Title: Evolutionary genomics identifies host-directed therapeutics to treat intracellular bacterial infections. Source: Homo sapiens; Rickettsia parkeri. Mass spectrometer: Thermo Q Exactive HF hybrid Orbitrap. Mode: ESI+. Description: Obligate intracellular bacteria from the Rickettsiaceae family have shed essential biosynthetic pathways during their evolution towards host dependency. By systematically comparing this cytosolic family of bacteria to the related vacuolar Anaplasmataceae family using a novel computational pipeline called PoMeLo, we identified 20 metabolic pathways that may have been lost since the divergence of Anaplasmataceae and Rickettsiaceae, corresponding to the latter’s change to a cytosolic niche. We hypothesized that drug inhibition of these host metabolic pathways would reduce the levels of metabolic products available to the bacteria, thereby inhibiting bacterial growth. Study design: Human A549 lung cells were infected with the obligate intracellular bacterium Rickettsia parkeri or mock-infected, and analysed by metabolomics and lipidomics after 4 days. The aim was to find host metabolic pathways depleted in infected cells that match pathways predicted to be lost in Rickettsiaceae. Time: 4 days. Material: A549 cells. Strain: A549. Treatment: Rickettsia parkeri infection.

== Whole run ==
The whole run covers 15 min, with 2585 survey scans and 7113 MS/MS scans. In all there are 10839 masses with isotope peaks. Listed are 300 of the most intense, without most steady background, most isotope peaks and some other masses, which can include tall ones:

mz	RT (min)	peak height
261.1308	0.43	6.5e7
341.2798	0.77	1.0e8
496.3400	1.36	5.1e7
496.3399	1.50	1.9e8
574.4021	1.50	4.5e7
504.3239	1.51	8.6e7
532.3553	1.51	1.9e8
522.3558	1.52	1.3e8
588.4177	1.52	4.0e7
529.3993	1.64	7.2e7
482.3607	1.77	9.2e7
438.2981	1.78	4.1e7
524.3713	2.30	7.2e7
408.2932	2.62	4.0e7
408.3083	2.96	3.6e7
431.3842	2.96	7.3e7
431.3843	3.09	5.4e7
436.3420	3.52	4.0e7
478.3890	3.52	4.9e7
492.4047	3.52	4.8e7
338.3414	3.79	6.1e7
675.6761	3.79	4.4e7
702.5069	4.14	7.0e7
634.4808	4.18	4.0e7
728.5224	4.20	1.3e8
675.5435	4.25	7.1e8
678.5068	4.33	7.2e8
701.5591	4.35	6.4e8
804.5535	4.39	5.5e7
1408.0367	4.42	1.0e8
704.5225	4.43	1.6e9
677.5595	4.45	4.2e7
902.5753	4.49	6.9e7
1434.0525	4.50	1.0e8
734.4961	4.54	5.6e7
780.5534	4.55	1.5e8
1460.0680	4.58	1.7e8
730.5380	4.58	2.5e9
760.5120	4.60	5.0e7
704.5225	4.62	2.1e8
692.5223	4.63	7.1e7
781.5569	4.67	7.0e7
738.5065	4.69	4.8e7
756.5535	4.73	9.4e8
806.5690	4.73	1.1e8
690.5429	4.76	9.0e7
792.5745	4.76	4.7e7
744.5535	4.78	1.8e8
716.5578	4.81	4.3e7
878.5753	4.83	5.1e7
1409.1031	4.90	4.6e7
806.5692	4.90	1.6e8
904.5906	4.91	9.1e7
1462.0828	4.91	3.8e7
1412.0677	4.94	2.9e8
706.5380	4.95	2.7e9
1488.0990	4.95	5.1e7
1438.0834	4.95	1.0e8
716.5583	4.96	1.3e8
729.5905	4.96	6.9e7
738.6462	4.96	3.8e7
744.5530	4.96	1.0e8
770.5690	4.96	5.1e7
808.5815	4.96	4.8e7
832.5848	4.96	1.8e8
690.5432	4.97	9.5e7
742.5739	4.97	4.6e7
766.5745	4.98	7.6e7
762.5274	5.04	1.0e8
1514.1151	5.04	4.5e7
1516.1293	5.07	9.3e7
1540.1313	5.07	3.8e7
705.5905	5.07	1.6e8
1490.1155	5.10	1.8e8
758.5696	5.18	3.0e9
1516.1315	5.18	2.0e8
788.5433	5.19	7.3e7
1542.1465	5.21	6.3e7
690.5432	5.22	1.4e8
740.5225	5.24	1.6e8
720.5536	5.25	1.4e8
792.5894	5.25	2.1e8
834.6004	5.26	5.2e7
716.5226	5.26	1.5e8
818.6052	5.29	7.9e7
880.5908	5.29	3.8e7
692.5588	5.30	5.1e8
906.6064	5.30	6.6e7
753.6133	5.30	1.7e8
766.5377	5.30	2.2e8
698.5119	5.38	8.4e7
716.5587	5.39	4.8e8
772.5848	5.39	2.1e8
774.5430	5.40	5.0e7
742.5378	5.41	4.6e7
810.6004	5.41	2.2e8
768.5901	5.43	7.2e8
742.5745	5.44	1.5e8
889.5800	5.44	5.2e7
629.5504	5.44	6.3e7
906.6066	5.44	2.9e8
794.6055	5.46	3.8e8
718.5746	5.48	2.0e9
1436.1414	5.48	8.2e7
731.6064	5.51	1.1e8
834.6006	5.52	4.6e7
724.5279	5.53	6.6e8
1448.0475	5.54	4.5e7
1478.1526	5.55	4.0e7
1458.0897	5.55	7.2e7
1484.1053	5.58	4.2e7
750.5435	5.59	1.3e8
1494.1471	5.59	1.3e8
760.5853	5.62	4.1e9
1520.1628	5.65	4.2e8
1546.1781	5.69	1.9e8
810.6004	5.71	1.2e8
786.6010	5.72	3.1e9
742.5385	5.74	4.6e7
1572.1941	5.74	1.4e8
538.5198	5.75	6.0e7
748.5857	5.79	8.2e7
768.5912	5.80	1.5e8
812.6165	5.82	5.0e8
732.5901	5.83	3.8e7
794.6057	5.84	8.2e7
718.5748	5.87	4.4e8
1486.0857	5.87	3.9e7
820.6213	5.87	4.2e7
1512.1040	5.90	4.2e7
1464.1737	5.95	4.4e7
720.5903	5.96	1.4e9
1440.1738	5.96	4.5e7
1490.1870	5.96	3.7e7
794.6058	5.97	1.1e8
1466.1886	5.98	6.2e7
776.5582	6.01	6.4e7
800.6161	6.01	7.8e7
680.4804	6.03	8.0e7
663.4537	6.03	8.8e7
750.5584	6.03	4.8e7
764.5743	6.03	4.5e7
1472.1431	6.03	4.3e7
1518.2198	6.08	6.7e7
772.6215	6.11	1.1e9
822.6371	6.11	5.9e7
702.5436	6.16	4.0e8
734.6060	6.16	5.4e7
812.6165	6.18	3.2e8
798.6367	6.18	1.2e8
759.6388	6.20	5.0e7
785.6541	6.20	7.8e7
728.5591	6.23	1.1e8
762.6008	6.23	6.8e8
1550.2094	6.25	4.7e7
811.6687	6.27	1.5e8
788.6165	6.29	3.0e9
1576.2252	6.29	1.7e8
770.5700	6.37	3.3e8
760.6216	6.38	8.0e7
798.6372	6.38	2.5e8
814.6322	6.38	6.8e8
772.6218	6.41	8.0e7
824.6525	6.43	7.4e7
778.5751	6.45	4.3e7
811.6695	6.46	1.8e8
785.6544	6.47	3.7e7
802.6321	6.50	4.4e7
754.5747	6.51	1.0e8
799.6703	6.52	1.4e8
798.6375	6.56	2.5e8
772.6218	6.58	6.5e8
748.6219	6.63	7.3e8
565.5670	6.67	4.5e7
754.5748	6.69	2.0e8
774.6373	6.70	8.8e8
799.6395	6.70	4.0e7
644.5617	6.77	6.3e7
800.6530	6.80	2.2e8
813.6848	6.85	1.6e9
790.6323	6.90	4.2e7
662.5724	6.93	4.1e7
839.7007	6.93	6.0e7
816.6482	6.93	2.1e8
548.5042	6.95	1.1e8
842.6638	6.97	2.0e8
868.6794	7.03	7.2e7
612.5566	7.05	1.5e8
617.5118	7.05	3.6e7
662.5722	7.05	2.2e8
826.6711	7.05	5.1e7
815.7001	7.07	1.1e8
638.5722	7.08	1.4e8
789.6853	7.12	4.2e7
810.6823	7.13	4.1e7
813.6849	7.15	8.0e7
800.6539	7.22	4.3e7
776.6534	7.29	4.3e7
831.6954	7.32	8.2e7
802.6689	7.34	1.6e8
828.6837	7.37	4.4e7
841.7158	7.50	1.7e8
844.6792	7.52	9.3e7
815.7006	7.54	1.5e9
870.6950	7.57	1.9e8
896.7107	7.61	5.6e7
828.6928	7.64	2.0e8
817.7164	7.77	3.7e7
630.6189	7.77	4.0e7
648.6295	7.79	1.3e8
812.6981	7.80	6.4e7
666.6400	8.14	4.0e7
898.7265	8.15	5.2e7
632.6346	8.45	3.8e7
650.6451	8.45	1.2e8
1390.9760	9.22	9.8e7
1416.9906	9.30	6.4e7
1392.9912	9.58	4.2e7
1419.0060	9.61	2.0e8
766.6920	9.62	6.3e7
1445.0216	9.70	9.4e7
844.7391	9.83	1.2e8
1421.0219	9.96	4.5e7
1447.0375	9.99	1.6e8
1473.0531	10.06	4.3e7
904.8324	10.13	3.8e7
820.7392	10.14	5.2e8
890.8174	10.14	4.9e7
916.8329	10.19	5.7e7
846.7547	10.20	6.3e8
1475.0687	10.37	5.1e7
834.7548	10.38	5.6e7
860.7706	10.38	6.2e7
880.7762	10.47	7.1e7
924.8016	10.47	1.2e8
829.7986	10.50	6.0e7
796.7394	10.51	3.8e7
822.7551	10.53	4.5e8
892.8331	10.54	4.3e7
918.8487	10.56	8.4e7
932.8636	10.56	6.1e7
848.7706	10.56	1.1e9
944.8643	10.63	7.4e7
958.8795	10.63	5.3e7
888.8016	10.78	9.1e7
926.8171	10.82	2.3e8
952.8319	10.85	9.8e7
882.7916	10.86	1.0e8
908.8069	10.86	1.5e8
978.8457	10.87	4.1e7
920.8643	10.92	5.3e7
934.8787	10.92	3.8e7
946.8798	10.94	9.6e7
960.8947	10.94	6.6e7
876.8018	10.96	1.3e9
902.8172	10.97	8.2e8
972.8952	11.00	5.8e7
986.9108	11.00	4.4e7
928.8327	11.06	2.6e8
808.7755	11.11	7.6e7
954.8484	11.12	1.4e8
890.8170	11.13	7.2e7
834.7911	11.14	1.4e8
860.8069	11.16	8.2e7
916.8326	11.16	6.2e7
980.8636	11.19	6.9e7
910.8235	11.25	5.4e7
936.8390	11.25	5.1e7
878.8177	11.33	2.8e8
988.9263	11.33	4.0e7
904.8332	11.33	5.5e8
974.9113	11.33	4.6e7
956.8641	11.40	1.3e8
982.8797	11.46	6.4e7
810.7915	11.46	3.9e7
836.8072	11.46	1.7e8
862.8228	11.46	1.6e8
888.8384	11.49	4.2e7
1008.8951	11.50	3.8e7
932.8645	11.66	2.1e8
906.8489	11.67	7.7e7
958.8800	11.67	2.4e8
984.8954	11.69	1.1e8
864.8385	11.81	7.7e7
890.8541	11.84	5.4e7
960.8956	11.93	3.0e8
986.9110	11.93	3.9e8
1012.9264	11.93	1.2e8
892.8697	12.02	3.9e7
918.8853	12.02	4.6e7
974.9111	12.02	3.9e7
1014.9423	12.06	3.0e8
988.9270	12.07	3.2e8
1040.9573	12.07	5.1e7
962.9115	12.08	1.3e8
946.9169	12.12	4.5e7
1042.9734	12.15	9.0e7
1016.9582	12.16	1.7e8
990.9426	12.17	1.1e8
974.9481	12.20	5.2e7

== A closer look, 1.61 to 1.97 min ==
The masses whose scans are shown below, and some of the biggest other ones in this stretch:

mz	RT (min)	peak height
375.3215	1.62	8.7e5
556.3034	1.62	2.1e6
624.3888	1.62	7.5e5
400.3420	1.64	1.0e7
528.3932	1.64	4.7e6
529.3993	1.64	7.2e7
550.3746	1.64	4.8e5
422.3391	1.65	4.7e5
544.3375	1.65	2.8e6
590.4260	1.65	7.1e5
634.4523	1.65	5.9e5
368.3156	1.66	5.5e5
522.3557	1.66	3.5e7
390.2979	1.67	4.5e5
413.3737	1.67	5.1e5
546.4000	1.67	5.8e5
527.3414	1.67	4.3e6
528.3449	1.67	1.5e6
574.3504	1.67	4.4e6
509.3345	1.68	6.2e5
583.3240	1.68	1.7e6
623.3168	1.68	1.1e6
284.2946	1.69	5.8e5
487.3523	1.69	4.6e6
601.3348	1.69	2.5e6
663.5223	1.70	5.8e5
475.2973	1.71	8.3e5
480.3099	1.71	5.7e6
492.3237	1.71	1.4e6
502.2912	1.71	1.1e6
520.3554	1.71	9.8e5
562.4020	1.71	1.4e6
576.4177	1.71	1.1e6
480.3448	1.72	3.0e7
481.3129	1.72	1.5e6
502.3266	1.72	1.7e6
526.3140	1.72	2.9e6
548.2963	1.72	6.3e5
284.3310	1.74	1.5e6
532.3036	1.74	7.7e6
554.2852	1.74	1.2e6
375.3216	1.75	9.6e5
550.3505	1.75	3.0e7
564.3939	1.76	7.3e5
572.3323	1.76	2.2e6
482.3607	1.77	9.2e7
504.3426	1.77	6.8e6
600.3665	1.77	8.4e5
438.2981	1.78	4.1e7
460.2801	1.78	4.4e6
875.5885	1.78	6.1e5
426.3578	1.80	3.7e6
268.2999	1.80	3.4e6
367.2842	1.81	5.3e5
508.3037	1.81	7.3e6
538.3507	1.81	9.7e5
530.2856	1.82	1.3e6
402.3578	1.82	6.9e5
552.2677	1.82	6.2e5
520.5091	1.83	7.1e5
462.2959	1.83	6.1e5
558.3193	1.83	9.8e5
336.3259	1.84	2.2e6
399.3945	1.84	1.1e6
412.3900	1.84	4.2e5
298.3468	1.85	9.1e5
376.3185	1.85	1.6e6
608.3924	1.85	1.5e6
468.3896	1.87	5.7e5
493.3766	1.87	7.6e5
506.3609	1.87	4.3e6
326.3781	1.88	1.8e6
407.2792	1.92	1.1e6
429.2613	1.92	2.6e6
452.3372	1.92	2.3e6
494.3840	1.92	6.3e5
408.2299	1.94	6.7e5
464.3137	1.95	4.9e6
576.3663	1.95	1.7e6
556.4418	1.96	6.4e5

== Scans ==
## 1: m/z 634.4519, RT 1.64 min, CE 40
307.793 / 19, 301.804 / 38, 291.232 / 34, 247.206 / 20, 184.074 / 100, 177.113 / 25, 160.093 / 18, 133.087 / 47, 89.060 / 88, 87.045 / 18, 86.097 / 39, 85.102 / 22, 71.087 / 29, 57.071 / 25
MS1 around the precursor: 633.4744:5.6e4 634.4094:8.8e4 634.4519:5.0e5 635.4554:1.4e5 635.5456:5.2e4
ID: Small ions: 133.087 C6H13O3+, 89.060 C4H9O2+, 87.045 C4H7O2+, 86.097 C5H12N+.

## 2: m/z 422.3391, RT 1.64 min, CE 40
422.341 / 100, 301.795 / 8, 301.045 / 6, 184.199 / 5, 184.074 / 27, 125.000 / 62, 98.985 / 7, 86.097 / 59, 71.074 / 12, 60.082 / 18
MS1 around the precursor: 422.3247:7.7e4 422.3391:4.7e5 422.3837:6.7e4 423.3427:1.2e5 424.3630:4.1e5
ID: Assigned product ions: 184.074 C5H15NO4P+, 125.000 C2H6O4P+, 86.097 C5H12N+, 60.082 C3H10N+. [M+H]+ of C22H48NO4P; a weak lead is 3-[hexadecoxy(hydroxy)phosphoryl]oxypropyl-trimethylazanium, CCCCCCCCCCCCCCCCOP(=O)([O-])OCCC[N+](C)(C)C or something close to it. Estimated probability 0.51.

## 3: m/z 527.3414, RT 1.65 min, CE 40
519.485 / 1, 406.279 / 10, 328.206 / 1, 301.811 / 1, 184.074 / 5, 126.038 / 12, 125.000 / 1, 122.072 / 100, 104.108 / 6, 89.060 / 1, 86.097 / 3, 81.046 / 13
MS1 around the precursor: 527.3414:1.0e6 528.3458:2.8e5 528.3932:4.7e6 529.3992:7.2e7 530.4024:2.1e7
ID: Ion C30H47N4O2S+, likely [M]+ of C30H47N4O2S; structure open. Estimated probability 0.76. Class: Diazines.
Possible structures for C30H47N4O2S [M]+ (probability):
- 0.14 CCCCCC=CCC=CCCCCCCCC(=O)OCCc1sc[n+](Cc2cnc(C)nc2N)c1C (in silico)
- 0.05 CCCCCC=CCC=CCCCCCCCC(=O)Nc1nc(C)ncc1C[n+]1csc(CCO)c1C (in silico)
- 0.81 other

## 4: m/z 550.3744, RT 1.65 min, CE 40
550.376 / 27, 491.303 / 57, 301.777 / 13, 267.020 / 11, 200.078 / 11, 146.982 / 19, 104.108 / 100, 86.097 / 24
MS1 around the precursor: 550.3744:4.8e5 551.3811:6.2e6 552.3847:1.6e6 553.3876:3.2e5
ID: Precursor loses C3H9N to 491.303. Small ions: 104.108 C5H14NO+, 86.097 C5H12N+.

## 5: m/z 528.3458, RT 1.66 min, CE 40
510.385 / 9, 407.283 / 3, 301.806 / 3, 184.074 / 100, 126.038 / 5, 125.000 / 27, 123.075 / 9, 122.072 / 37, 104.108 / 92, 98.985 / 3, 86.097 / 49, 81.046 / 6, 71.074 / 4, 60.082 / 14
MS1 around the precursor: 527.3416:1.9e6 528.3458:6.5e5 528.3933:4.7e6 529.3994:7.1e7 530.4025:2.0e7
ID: Small ions: 122.072 C6H8N3+, 104.108 C5H14NO+, 86.097 C5H12N+, 81.046 C4H5N2+, 60.082 C3H10N+. The spectrum may be mixed.

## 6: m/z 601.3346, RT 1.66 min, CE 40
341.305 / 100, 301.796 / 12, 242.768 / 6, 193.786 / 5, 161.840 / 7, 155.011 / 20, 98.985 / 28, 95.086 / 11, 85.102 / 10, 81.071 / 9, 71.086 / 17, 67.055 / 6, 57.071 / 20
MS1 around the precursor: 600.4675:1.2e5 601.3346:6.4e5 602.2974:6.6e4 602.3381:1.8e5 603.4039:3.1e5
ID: Peaks explained: 155.011 C3H8O5P+, 98.985 H4O4P+, 71.086 C5H11+, 57.071 C4H9+. Composition C27H54O12P+; not identified further.

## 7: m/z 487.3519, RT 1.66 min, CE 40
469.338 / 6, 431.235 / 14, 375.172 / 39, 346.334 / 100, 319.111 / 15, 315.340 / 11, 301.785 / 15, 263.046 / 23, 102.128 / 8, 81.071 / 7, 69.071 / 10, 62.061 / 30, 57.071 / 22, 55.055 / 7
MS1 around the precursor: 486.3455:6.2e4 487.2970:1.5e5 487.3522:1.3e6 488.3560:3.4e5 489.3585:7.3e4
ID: Precursor loses C2H8NO4P to 346.334. Small ions: 102.128 C6H16N+, 81.071 C6H9+, 69.071 C5H9+, 62.061 C2H8NO+, 57.071 C4H9+.

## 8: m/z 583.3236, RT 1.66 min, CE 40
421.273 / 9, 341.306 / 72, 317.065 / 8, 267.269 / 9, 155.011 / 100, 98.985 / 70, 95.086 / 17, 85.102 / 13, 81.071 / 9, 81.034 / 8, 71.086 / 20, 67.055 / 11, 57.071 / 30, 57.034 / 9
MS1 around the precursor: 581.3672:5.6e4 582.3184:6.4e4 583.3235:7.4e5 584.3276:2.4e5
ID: Appears at about the same time as scan 6, and together they fit one molecule, C27H53O12P, as [M+H]+ there and [M+H-H2O]+ here. Probably LPI 18:0, C27H53O12P, as [M+H-H2O]+. Estimated probability 0.84.

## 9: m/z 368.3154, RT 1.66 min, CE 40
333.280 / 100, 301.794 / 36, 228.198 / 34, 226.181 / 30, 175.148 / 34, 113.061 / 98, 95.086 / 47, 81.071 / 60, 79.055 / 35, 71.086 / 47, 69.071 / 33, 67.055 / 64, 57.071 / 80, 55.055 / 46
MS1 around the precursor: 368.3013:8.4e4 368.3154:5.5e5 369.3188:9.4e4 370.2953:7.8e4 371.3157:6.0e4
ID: Precursor loses H2O + NH3 to 333.280. Assigned ions: 113.061 C6H9O2+, 95.086 C7H11+, 81.071 C6H9+, 71.086 C5H11+, 67.055 C5H7+, 57.071 C4H9+. Best ion formula, uncertain: C22H42NO3+. Estimated probability 0.75.

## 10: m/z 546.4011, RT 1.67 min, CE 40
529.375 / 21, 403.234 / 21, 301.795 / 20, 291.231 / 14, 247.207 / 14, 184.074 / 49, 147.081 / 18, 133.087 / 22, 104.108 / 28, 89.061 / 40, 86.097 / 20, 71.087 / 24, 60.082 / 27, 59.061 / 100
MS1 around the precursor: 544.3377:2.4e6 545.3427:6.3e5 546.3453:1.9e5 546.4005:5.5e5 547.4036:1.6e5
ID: Small ions: 133.087 C6H13O3+, 104.108 C5H14NO+, 89.061 C4H9O2+, 86.097 C5H12N+, 59.061 C2H7N2+.

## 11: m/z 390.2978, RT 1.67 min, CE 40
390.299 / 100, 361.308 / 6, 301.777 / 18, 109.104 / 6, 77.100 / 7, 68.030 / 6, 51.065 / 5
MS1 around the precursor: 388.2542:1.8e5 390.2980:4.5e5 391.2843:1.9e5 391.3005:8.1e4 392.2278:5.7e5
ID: Best ion formula, uncertain: C22H41NNaO3+. This ion alone may not settle the call.

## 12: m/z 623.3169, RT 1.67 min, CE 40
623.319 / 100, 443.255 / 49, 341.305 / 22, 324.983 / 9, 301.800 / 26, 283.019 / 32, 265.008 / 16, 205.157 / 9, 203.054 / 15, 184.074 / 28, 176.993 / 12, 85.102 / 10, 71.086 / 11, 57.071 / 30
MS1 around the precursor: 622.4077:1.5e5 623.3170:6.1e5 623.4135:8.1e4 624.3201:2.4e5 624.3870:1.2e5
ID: Comes out with scan 6, and together they fit one molecule, C27H53O12P, as [M+H]+ there and [M+Na]+ here. Without that clue: Precursor loses C6H12O6 to 443.255. Small ions: 85.102 C6H13+, 71.086 C5H11+.

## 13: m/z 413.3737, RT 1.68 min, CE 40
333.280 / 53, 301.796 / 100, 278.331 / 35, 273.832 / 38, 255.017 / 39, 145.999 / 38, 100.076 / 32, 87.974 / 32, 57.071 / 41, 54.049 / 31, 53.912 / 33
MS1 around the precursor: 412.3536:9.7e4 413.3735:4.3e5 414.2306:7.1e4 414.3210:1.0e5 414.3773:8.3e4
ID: Best ion formula, uncertain: C24H49N2O3+. This ion alone may not settle the call. Much of the strong signal is not assigned to this ion.

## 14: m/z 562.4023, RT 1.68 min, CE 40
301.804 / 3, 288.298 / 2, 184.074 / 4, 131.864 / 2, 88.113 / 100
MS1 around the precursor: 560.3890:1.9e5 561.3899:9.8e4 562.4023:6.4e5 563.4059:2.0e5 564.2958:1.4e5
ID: Small ions: 88.113 C5H14N+. Ranked ion formulas (unconfirmed): C33H57NO4P+, score 0.36.

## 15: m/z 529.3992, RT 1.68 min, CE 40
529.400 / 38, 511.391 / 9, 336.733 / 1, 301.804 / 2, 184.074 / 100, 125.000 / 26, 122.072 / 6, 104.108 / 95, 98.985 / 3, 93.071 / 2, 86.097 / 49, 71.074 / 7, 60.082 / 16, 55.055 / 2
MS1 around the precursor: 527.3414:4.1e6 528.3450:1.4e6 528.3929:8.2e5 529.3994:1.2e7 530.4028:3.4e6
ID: Small ions: 122.072 C6H8N3+, 104.108 C5H14NO+, 86.097 C5H12N+, 60.082 C3H10N+. Ranked ion formulas (unconfirmed): C25H58N2O7P+, score 0.22.

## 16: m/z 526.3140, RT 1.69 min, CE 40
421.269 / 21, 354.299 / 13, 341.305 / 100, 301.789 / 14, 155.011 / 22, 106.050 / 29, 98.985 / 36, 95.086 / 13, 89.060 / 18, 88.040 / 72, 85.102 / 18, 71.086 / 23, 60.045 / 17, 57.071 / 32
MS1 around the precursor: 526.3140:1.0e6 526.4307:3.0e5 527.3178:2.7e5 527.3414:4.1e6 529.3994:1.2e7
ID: Composition C24H49NO9P+; not identified further. Estimated probability 1.00.

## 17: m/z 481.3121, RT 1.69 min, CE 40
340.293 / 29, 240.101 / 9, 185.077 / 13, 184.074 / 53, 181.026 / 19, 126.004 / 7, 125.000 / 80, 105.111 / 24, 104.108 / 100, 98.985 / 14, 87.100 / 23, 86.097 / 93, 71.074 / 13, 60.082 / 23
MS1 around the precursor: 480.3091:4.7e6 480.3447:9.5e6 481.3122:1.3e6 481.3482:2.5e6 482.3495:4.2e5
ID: Composition C23H47NO7P+; not identified further. The selected precursor is its M+1 isotope peak. Estimated probability 0.98. The spectrum may be mixed.

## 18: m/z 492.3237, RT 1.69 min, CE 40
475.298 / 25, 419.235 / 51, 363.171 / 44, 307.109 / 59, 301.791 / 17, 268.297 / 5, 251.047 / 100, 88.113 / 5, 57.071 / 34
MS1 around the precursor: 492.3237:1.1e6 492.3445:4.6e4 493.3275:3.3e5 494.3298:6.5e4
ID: Composition C28H47NO4P+; not identified further. This ion alone may not settle the call.

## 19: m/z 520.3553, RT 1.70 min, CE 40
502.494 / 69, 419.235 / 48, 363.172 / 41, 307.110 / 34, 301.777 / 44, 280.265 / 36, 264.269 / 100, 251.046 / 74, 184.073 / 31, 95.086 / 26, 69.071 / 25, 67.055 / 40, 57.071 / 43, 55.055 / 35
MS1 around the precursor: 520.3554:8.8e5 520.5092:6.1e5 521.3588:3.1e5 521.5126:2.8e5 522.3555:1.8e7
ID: Small ions: 95.086 C7H11+, 69.071 C5H9+, 67.055 C5H7+, 57.071 C4H9+.

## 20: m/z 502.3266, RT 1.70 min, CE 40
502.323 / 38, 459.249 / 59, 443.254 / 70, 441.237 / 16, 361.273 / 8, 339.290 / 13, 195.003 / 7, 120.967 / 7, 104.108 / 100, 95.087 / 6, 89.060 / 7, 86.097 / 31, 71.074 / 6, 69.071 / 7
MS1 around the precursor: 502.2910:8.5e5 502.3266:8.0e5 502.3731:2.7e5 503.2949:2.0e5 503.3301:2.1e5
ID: Ion C24H50NNaO6P+, likely [M+Na]+ of C24H50NO6P; structure open. The spectrum may be mixed.

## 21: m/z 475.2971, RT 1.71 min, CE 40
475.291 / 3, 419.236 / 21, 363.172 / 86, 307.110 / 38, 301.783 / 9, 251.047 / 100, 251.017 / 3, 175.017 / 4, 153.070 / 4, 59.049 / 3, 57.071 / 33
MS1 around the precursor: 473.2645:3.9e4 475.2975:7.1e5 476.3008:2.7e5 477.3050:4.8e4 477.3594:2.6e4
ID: Precursor loses C4H8 to 419.236. Composition C28H44O4P+; not identified further.

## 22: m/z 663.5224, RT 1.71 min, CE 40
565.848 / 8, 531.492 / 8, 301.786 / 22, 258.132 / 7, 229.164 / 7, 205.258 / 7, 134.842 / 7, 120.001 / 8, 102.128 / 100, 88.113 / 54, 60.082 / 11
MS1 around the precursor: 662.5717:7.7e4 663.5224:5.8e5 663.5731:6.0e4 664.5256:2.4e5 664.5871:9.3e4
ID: Small ions: 102.128 C6H16N+, 88.113 C5H14N+, 60.082 C3H10N+.

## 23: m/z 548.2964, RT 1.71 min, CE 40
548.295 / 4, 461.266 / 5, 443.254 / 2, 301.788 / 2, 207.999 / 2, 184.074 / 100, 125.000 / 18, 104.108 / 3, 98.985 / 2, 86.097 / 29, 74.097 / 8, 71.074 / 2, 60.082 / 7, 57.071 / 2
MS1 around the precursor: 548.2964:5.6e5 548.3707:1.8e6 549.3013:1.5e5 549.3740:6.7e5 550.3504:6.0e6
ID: Small ions: 86.097 C5H12N+, 74.097 C4H12N+, 60.082 C3H10N+. The spectrum may be mixed.

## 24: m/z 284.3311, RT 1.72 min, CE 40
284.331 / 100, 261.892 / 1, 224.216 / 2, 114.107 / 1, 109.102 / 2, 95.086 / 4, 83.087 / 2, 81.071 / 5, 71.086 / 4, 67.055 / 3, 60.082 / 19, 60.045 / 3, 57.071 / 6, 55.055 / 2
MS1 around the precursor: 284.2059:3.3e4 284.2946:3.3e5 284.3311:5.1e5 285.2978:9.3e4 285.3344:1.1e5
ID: Small ions: 81.071 C6H9+, 71.086 C5H11+, 67.055 C5H7+, 57.071 C4H9+.

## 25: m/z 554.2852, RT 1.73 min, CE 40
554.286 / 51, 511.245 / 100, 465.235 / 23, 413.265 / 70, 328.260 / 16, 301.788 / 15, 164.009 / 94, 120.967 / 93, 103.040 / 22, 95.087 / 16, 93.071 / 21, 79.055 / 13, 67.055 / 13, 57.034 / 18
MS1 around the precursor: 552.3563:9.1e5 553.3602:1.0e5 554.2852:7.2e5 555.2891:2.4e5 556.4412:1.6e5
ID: Fragment formulas: 511.245 C24H41NaO8P+, 164.009 C2H8NNaO4P+, 103.040 C4H7O3+, 93.071 C7H9+. Ion C26H46NNaO8P+, likely [M+Na]+ of C26H46NO8P; structure open. Estimated probability 0.81.

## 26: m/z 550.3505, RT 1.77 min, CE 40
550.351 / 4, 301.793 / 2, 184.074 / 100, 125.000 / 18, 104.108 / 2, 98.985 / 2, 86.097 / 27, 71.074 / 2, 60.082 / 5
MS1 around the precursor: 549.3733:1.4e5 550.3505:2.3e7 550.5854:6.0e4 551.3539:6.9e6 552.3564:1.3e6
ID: Fragment formulas: 184.074 C5H15NO4P+, 125.000 C2H6O4P+, 86.097 C5H12N+, 60.082 C3H10N+. Composition C27H53NO8P+; not identified further. Estimated probability 1.00. Class: Glycerophospholipids.

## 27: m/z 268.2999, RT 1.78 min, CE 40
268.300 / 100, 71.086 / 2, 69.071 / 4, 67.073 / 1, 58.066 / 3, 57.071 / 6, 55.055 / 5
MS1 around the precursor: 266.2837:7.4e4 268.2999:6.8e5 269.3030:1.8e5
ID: Composition C18H38N+; not identified further. Estimated probability 1.00. Class: Organonitrogen compounds.
Possible structures for C18H37N [M+H]+ (probability):
- 0.13 N,N-dimethylhexadec-4-en-1-amine, CCCCCCCCCCCC=CCCCN(C)C
- 0.87 other

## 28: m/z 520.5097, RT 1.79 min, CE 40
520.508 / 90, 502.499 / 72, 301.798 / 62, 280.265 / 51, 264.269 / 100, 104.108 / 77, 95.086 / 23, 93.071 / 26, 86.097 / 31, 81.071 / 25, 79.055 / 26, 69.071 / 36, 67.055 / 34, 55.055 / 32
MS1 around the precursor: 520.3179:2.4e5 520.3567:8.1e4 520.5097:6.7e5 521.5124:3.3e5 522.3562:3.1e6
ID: The fragments point to ceramide: Cer 18:1;O2/16:0, C34H67NO3, [M+H-H2O]+.

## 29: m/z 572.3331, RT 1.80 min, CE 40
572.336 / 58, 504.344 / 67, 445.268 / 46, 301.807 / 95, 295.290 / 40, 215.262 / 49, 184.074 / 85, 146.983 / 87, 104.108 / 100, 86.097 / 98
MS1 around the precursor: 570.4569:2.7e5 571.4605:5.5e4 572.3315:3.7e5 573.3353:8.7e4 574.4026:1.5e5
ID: Probably PC 19:1, C27H52NO8P, as [M+Na]+. Estimated probability 0.82.

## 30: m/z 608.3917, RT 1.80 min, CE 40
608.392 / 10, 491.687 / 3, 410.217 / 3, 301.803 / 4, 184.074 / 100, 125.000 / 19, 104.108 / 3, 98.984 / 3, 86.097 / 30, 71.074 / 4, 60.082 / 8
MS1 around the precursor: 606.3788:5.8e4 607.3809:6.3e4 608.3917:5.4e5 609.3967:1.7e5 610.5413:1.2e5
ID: Tentatively the lipid PC 22:1;O (C30H58NO9P, [M+H]+). Estimated probability 0.80.

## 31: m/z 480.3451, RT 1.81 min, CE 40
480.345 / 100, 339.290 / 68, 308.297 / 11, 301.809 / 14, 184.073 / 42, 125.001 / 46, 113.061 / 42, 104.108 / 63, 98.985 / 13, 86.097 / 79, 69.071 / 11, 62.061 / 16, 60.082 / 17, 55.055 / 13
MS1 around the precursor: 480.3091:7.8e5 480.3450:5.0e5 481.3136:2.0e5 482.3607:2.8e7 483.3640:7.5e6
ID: Comes out with scan 20, and the two masses fit one molecule, C24H50NO6P, as [M+Na]+ there and [M+H]+ here. Assigned product ions: 339.290 C21H39O3+, 86.097 C5H12N+. Level 3: C24H50NO6P | [M+H]+ | LPC O-16:1 or isomer. The chain is known only by its carbons and double bonds.

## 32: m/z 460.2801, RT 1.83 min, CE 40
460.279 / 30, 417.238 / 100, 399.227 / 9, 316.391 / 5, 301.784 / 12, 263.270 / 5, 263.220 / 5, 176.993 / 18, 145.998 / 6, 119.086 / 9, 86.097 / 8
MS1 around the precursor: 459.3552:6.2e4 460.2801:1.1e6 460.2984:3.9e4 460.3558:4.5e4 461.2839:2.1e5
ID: Fragments: 176.993 C3H7NaO5P+, 119.086 C9H11+. Composition C21H44NNaO6P+; not identified further.

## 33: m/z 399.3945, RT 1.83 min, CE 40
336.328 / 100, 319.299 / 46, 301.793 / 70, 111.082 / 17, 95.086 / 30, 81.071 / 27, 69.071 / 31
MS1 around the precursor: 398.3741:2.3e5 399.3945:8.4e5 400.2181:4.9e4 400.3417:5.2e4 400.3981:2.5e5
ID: Small ions: 95.086 C7H11+, 81.071 C6H9+, 69.071 C5H9+.

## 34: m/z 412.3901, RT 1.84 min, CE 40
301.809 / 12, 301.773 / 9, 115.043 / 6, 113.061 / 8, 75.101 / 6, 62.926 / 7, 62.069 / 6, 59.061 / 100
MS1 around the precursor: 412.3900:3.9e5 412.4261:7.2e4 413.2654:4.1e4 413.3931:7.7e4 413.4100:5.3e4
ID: Small ions: 113.061 C6H9O2+, 59.061 C2H7N2+. Ranked ion formulas (unconfirmed): C24H50N3O2+, score 0.37.

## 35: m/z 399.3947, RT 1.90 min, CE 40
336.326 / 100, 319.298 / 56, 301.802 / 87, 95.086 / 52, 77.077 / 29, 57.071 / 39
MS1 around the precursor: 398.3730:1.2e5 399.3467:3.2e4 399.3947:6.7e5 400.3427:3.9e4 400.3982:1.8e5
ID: Best ion formula, uncertain: C24H51N2O2+. This scan alone may not settle the call.

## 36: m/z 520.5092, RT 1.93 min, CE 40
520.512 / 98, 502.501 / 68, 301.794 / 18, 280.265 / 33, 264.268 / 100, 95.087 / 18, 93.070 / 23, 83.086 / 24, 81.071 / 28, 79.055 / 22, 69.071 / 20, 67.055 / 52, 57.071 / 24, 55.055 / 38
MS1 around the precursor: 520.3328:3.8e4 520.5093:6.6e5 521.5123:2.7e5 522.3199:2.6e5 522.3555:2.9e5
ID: Precursor loses H2O to 502.501. Composition C34H66NO2+; not identified further. Estimated probability 0.99.

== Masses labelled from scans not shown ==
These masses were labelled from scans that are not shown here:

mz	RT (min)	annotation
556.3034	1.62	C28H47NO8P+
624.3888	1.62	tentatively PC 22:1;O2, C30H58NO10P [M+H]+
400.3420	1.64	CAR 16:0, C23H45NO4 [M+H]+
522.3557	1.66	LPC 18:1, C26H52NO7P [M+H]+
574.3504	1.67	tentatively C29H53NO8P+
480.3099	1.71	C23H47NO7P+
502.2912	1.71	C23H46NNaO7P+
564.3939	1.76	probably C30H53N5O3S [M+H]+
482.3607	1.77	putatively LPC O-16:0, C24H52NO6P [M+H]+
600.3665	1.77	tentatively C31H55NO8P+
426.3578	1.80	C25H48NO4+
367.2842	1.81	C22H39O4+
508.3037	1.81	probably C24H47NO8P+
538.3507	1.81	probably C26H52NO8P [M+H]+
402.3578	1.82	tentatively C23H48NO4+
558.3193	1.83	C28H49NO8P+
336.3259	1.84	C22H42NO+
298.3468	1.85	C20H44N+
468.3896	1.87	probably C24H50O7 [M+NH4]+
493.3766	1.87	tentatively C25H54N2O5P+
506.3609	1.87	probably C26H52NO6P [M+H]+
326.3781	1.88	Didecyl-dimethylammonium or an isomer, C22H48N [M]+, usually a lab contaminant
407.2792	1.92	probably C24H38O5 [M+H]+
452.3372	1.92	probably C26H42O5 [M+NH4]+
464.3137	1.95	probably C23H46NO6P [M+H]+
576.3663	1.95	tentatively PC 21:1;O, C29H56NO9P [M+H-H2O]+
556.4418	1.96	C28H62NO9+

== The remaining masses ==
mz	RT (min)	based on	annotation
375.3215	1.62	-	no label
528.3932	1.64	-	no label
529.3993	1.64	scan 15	no label
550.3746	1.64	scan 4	no label
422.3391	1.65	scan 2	tentatively 3-[hexadecoxy(hydroxy)phosphoryl]oxypropyl-trimethylazanium or an isomer, C22H48NO4P [M+H]+
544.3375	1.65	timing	probably [M+Na]+ of the molecule that gives 522.3557 (LPC 18:1)
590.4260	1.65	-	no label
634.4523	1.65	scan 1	no label
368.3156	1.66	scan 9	tentatively C22H42NO3+
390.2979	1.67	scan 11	tentatively C22H41NNaO3+
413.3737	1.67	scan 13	tentatively C24H49N2O3+ (the spectrum may be mixed)
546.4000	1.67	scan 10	no label
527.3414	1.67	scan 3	probably C30H47N4O2S [M]+
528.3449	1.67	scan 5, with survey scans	probably an isotope peak of 527.3414
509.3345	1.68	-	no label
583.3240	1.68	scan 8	likely LPI 18:0, C27H53O12P [M+H-H2O]+
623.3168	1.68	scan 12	no label
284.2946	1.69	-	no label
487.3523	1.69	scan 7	no label
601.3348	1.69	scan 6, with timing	probably [M+H]+ of the molecule that gives 583.3240 (likely LPI 18:0)
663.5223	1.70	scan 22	no label
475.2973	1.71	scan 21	probably C28H44O4P+
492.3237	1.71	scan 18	probably C28H47NO4P+
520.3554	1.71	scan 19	no label
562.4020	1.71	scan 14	no label
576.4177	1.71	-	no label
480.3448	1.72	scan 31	tentatively LPC O-16:1 or an isomer, C24H50NO6P [M+H]+
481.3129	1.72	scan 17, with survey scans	probably an isotope peak of 480.3099
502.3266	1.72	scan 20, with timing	probably [M+Na]+ of the molecule that gives 480.3448 (tentatively LPC O-16:1 or an isomer)
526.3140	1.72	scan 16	C24H49NO9P+
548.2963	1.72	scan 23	no label
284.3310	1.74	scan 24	no label
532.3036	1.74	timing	probably [M+H]+ of the molecule that gives 554.2852 (C26H46NO8P)
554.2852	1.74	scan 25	probably C26H46NO8P [M+Na]+
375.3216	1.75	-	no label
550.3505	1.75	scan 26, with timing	probably [M+H]+ of the molecule that gives 572.3323 (likely PC 19:1)
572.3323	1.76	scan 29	likely PC 19:1, C27H52NO8P [M+Na]+
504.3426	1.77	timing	probably [M+Na]+ of the molecule that gives 482.3607 (putatively LPC O-16:0)
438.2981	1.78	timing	probably [M+H]+ of the molecule that gives 460.2801 (C21H44NO6P)
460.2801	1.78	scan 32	probably C21H44NNaO6P+, which with 438.2981 and 875.5885 fits [M+Na]+ of C21H44NO6P
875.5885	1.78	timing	probably [2M+H]+ of the molecule that gives 460.2801 (C21H44NO6P)
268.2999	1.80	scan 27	C18H38N+
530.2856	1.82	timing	probably [M+Na]+ of the molecule that gives 508.3037 (C24H46NO8P)
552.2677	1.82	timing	probably [M+2Na-H]+ of the molecule that gives 508.3037 (C24H46NO8P)
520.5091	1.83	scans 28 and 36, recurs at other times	Cer 18:1;O2/16:0, C34H67NO3 [M+H-H2O]+ (perhaps background, or a peak's tail)
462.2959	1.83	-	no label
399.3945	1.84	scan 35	tentatively C24H51N2O2+
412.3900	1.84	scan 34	no label
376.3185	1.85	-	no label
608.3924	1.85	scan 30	tentatively PC 22:1;O, C30H58NO9P [M+H]+
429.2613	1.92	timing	probably [M+Na]+ of the molecule that gives 407.2792 (C24H38O5)
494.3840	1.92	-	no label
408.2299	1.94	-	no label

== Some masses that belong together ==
- At 1.66 min, 2 masses probably come from one molecule, LPC 18:1 (C26H52NO7P): 522.3557 [M+H]+ and 544.3375 [M+Na]+.
- At 1.68 min, 2 masses probably come from one molecule, likely LPI 18:0 (C27H53O12P): 583.3240 [M+H-H2O]+ and 601.3348 [M+H]+.
- At 1.72 min, 2 masses probably come from one molecule, tentatively LPC O-16:1 or an isomer (C24H50NO6P): 480.3448 [M+H]+ and 502.3266 [M+Na]+.
- At 1.74 min, 2 masses probably come from one molecule, C26H46NO8P: 554.2852 [M+Na]+ and 532.3036 [M+H]+.
- At 1.76 min, 2 masses probably come from one molecule, likely PC 19:1 (C27H52NO8P): 572.3323 [M+Na]+ and 550.3505 [M+H]+.
- At 1.77 min, 2 masses probably come from one molecule, putatively LPC O-16:0 (C24H52NO6P): 482.3607 [M+H]+ and 504.3426 [M+Na]+.
- At 1.78 min, 3 masses probably come from one molecule, C21H44NO6P: 460.2801 [M+Na]+, 438.2981 [M+H]+ and 875.5885 [2M+H]+.
- At 1.81 min, 3 masses probably come from one molecule, C24H46NO8P: 508.3037 [M+H]+, 530.2856 [M+Na]+ and 552.2677 [M+2Na-H]+.
- At 1.92 min, 2 masses probably come from one molecule, C24H38O5: 407.2792 [M+H]+ and 429.2613 [M+Na]+.